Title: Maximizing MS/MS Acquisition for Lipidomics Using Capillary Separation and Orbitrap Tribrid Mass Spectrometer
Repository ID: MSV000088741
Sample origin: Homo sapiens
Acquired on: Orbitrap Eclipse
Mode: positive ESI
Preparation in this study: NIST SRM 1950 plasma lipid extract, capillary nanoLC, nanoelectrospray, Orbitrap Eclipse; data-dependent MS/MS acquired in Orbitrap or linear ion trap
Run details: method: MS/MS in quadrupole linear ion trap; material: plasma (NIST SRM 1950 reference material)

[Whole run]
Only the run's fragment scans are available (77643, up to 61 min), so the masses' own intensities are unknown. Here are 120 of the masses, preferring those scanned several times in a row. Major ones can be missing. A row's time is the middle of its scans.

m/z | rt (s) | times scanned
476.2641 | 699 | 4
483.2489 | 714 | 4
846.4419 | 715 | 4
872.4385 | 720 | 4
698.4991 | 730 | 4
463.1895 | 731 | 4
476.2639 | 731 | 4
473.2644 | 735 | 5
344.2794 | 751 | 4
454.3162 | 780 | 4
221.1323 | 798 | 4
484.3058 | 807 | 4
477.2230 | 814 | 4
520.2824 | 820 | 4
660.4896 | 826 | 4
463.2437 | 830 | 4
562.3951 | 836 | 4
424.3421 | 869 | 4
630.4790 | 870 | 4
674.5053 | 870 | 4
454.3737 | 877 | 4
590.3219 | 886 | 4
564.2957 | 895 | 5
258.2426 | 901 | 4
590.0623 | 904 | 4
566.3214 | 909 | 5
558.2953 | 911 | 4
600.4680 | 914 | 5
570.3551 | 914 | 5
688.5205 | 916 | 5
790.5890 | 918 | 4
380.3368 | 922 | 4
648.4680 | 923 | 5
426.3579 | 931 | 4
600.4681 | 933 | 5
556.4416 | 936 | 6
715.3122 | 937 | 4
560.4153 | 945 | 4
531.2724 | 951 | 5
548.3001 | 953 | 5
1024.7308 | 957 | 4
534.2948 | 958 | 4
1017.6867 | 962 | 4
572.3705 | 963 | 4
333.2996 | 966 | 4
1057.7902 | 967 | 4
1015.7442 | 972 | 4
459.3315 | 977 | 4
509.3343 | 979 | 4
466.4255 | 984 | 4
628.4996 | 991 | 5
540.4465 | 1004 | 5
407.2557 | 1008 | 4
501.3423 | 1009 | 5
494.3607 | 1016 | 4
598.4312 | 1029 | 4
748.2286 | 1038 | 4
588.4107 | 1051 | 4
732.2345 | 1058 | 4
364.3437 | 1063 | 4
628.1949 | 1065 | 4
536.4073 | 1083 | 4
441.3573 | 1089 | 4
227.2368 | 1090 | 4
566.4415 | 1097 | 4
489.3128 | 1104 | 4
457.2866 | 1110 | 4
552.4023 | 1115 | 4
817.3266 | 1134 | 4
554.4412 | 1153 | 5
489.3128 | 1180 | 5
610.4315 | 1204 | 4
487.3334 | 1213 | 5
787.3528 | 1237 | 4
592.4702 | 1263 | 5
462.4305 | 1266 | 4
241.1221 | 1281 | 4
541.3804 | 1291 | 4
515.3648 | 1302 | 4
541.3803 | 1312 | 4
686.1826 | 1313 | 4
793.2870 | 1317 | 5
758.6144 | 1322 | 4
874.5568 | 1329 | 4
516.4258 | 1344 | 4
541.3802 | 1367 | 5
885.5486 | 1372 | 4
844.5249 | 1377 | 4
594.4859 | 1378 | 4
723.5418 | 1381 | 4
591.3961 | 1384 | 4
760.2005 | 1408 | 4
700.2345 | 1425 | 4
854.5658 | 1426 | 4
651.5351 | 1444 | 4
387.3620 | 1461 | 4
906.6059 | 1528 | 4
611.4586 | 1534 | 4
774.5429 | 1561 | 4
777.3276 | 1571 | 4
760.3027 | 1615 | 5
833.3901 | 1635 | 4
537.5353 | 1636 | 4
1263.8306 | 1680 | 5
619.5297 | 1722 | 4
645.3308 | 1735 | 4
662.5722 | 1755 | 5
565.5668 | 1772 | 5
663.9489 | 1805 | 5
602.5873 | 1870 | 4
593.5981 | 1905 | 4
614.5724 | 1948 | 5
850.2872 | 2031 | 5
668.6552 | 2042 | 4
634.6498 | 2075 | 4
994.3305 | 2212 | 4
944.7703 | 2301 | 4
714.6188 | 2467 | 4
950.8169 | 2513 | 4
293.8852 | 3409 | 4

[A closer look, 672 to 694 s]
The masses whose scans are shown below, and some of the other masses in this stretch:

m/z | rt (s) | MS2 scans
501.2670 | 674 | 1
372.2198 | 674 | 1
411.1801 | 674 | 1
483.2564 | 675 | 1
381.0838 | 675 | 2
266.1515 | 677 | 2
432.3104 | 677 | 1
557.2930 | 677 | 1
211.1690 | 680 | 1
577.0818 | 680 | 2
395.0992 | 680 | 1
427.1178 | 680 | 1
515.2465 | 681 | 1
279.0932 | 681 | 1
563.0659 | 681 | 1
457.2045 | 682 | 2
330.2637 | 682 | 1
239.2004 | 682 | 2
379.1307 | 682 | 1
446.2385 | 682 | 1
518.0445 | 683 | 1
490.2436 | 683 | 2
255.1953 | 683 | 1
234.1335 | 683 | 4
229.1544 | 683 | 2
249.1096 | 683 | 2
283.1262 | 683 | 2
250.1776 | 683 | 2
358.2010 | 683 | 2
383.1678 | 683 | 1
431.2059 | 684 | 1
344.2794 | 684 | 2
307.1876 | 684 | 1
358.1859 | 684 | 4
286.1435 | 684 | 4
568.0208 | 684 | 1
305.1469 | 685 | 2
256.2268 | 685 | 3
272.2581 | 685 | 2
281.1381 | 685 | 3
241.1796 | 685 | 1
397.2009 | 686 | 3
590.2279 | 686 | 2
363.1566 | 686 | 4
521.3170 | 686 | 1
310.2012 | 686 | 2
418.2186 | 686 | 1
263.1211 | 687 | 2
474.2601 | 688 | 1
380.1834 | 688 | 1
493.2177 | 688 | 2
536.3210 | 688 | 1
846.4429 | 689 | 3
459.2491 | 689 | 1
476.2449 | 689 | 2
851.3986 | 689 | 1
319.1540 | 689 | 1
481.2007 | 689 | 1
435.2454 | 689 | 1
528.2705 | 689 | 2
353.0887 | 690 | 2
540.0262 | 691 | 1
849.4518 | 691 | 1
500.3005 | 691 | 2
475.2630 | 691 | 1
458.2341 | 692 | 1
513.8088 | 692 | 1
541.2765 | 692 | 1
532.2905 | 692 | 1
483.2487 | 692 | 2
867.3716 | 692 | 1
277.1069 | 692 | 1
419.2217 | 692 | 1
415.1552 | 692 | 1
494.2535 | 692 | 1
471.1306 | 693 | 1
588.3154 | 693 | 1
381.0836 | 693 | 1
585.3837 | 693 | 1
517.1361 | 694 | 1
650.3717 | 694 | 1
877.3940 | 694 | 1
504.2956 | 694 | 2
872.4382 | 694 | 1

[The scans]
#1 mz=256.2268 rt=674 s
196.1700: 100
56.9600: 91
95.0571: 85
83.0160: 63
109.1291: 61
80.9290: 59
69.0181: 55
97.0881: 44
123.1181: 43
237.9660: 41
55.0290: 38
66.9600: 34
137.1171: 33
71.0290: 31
Ion formula probably C15H30NO2+.

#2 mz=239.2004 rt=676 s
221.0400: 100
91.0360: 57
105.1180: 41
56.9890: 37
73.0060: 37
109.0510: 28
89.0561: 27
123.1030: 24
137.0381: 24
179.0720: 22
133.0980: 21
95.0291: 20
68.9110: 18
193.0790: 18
Ion formula probably C15H27O2+. Much of the strong signal is not assigned to this ion.

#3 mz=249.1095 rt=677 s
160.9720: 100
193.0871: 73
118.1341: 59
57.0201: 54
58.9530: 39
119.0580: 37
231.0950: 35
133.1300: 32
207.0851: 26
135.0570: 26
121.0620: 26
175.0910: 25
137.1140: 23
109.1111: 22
The ion is C12H18NaO4+. Another ion of the same compound would help confirm this. Much of the strong signal is not assigned to this ion.

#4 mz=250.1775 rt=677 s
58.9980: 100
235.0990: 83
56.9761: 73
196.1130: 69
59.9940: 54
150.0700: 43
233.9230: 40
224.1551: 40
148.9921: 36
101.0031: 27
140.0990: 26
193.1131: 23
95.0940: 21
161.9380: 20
Ion formula probably C13H25NNaO2+. Another ion of the same compound would help confirm this. Much of the strong signal is not assigned to this ion.

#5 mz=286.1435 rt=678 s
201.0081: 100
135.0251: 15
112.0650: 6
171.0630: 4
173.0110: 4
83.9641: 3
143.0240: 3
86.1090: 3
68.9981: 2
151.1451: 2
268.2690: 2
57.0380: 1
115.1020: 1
The ion is C17H20NO3+. A better scan would help confirm this. Much of the strong signal is not assigned to this ion.

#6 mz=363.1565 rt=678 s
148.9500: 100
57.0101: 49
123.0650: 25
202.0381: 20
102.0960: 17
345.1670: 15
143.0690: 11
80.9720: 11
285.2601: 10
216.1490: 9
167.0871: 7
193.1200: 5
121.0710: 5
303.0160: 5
Ion formula probably C21H24NaO4+. Much of the strong signal is not assigned to this ion.

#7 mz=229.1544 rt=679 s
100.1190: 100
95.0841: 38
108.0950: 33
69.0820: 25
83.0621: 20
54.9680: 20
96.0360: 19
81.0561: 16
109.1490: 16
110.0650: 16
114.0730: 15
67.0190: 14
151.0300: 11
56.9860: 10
Ion formula probably C11H21N2O3+. A better scan would help confirm this. Much of the strong signal is not assigned to this ion.

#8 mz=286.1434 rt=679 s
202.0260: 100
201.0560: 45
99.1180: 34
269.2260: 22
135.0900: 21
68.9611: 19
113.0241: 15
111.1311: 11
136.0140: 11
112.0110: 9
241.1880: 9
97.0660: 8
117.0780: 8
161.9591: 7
Ion formula probably C17H20NO3+. A better scan would help confirm this. Much of the strong signal is not assigned to this ion.

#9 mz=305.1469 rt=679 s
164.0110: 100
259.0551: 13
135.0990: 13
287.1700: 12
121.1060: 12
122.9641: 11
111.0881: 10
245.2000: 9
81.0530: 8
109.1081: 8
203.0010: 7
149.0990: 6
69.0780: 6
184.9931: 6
Ion formula probably C14H22N2NaO4+. A better scan would help confirm this.
Peak formulas, by exact mass:
  111.0881 C4H12N2Na+

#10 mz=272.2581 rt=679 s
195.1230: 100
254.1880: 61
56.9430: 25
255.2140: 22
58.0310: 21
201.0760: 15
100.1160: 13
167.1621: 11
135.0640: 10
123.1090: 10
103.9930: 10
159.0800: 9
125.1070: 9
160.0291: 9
Ion formula probably C16H34NO2+. Much of the strong signal is not assigned to this ion.

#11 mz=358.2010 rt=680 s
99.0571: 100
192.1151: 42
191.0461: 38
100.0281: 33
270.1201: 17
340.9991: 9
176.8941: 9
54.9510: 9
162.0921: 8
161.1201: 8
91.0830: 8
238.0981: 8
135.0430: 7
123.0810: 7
Ion formula probably C21H28NO4+. A better scan would help confirm this. Much of the strong signal is not assigned to this ion.

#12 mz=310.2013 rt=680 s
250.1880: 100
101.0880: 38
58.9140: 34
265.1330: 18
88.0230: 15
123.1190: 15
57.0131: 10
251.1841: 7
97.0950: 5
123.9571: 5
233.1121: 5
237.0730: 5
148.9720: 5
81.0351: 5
The ion is C17H28NO4+. A better scan would help confirm this. Much of the strong signal is not assigned to this ion.

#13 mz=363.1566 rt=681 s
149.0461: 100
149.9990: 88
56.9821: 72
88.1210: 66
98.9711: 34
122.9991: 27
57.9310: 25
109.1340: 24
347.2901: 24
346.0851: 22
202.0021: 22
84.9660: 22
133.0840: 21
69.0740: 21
Ion formula probably C21H24NaO4+. Another ion of the same compound would help confirm this. Much of the strong signal is not assigned to this ion.

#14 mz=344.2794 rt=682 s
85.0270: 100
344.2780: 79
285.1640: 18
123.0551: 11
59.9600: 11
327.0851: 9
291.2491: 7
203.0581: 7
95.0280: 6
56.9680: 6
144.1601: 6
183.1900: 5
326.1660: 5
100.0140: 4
Ion formula probably C19H38NO4+.

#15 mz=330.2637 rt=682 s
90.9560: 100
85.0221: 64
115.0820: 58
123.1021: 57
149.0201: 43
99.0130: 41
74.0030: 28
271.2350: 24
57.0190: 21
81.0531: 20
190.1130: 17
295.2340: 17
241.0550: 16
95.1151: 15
Ion formula probably C18H36NO4+. Much of the strong signal is not assigned to this ion.

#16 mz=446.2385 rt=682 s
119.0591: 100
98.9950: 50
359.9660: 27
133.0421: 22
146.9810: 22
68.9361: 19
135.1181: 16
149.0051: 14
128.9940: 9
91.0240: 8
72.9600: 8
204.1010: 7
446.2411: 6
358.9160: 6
Ion formula probably C21H36NO9+. A better scan would help confirm this.

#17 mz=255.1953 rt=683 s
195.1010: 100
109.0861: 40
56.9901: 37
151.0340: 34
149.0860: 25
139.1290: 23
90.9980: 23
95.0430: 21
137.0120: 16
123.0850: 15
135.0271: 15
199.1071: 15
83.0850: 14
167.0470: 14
Formula: undetermined. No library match.

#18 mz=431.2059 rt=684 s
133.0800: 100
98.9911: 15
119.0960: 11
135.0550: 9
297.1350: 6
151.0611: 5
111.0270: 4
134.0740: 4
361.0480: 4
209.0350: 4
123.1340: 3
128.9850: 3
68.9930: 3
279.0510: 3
Ion formula probably C24H31O7+. A better scan would help confirm this. Much of the strong signal is not assigned to this ion.

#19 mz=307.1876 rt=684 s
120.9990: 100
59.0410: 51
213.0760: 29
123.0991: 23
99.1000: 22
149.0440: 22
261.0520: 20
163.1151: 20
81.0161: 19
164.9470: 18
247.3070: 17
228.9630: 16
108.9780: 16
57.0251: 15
Formula: undetermined. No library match.

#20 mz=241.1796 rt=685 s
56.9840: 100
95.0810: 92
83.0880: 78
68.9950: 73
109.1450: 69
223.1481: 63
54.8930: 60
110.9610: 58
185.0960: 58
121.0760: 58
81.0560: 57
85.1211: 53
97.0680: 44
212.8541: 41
Formula: undetermined. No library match.

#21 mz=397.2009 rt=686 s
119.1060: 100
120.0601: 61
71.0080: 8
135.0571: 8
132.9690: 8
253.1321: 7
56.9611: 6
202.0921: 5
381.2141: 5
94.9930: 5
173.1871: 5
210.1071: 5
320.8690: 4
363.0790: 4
The ion is C24H29O5+. A better scan would help confirm this.
Peak formulas, by exact mass:
  119.1060 C6H15O2+
Chance of each structure for C24H30O6 [M+H-H2O]+:
  Dimethyldibenzylidene sorbitol, Cc1ccc(C2OC3COC(c4ccc(C)c(C)c4)OC3C(C(O)CO)O2)cc1C 10%
  other 90%

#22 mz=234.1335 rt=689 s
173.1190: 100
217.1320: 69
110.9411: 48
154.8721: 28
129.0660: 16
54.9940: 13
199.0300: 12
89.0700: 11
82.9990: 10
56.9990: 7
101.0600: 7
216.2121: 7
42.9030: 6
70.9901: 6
Formula: undetermined. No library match.

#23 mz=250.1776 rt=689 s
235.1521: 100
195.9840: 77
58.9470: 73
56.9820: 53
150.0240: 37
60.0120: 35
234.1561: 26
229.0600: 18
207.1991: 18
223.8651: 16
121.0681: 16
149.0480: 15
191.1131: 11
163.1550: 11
The ion is C13H25NNaO2+. Another ion of the same compound would help confirm this. Much of the strong signal is not assigned to this ion.

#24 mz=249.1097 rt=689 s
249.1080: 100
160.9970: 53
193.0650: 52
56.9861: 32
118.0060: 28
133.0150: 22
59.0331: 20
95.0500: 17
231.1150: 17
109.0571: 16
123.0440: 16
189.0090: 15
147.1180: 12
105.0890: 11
Ion formula probably C12H18NaO4+. Another ion of the same compound would help confirm this. Much of the strong signal is not assigned to this ion.

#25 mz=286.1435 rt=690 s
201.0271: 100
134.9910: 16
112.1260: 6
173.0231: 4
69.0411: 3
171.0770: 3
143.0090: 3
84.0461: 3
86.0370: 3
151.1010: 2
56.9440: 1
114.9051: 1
Ion formula probably C17H20NO3+. A better scan would help confirm this. Much of the strong signal is not assigned to this ion.

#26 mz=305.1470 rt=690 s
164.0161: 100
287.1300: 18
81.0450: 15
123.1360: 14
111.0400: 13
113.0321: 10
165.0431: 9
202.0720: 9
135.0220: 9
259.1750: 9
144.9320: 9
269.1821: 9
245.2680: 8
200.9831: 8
Ion formula probably C14H22N2NaO4+. A better scan would help confirm this. Much of the strong signal is not assigned to this ion.

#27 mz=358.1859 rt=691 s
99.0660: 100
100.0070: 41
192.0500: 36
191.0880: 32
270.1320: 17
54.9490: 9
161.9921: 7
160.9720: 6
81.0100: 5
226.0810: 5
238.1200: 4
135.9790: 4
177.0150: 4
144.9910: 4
The ion is C17H28NO7+. A better scan would help confirm this.

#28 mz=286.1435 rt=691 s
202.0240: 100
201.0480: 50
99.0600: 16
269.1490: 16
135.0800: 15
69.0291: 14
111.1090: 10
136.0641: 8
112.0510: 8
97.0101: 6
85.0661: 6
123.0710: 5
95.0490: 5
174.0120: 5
Ion formula probably C17H20NO3+. A better scan would help confirm this. Much of the strong signal is not assigned to this ion.

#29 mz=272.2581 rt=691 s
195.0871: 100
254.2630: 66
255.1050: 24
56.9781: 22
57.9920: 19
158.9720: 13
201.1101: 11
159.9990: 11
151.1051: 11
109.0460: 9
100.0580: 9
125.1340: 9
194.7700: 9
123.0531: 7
Ion formula probably C16H34NO2+. Much of the strong signal is not assigned to this ion.

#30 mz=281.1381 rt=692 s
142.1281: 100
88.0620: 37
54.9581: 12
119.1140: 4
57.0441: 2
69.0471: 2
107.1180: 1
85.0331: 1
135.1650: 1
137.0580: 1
The ion is C15H21O5+. A better scan would help confirm this. Much of the strong signal is not assigned to this ion.

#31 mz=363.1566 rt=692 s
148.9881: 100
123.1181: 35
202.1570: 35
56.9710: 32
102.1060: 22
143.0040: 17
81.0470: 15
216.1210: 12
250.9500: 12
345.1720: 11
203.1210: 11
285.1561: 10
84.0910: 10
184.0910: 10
Ion formula probably C21H24NaO4+. A better scan would help confirm this. Much of the strong signal is not assigned to this ion.

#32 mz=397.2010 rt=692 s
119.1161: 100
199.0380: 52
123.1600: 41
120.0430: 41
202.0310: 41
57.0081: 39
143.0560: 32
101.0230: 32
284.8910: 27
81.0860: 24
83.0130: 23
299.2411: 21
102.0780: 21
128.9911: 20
The ion is C24H29O5+. A better scan would help confirm this. Much of the strong signal is not assigned to this ion.

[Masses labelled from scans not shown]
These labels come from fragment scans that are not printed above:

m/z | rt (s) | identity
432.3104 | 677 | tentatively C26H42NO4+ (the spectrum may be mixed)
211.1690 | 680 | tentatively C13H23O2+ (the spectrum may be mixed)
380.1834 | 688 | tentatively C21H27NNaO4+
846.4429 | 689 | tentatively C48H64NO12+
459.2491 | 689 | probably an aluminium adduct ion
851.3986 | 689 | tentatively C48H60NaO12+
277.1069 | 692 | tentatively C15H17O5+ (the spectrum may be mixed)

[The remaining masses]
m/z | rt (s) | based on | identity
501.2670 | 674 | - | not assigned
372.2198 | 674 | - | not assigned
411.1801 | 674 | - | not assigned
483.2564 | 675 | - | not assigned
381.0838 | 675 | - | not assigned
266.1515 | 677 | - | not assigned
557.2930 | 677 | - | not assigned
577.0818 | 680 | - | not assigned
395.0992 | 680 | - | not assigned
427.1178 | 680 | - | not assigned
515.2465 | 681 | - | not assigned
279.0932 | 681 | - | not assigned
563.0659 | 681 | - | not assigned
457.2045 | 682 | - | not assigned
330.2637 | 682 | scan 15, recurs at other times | tentatively C18H36NO4+ (the spectrum may be mixed) (perhaps background, or a peak's tail)
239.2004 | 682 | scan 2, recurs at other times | tentatively C15H27O2+ (the spectrum may be mixed) (perhaps background, or a peak's tail)
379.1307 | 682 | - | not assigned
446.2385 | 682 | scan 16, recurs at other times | tentatively C21H36NO9+ (perhaps background, or a peak's tail)
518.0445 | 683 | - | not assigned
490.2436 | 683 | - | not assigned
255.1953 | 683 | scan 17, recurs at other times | not assigned (perhaps background, or a peak's tail)
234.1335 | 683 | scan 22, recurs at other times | not assigned (perhaps background, or a peak's tail)
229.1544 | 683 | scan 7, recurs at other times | tentatively C11H21N2O3+ (the spectrum may be mixed) (perhaps background, or a peak's tail)
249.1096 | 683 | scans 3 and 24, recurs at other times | probably C12H18NaO4+ (the spectrum may be mixed) (perhaps background, or a peak's tail)
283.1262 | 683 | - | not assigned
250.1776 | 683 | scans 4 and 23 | tentatively C13H25NNaO2+ (the spectrum may be mixed)
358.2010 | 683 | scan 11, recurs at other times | tentatively C21H28NO4+ (the spectrum may be mixed) (perhaps background, or a peak's tail)
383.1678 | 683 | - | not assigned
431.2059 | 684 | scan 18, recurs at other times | tentatively C24H31O7+ (the spectrum may be mixed) (perhaps background, or a peak's tail)
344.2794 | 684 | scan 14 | tentatively C19H38NO4+
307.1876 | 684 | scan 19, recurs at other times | not assigned (perhaps background, or a peak's tail)
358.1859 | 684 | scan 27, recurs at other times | probably C17H28NO7+ (perhaps background, or a peak's tail)
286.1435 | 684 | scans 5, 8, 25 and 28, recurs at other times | probably C17H20NO3+ (the spectrum may be mixed) (perhaps background, or a peak's tail)
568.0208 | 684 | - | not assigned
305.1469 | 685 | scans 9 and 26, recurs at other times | tentatively C14H22N2NaO4+ (perhaps background, or a peak's tail)
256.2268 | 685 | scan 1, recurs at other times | tentatively C15H30NO2+ (perhaps background, or a peak's tail)
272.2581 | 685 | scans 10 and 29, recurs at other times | tentatively C16H34NO2+ (the spectrum may be mixed) (perhaps background, or a peak's tail)
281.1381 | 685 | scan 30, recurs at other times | probably C15H21O5+ (the spectrum may be mixed) (perhaps background, or a peak's tail)
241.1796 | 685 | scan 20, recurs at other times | not assigned (perhaps background, or a peak's tail)
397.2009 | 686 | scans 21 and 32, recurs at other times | probably C24H29O5+ (perhaps background, or a peak's tail)
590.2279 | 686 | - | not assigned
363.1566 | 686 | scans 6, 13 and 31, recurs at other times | tentatively C21H24NaO4+ (the spectrum may be mixed) (perhaps background, or a peak's tail)
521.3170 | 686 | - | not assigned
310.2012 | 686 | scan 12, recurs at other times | probably C17H28NO4+ (the spectrum may be mixed) (perhaps background, or a peak's tail)
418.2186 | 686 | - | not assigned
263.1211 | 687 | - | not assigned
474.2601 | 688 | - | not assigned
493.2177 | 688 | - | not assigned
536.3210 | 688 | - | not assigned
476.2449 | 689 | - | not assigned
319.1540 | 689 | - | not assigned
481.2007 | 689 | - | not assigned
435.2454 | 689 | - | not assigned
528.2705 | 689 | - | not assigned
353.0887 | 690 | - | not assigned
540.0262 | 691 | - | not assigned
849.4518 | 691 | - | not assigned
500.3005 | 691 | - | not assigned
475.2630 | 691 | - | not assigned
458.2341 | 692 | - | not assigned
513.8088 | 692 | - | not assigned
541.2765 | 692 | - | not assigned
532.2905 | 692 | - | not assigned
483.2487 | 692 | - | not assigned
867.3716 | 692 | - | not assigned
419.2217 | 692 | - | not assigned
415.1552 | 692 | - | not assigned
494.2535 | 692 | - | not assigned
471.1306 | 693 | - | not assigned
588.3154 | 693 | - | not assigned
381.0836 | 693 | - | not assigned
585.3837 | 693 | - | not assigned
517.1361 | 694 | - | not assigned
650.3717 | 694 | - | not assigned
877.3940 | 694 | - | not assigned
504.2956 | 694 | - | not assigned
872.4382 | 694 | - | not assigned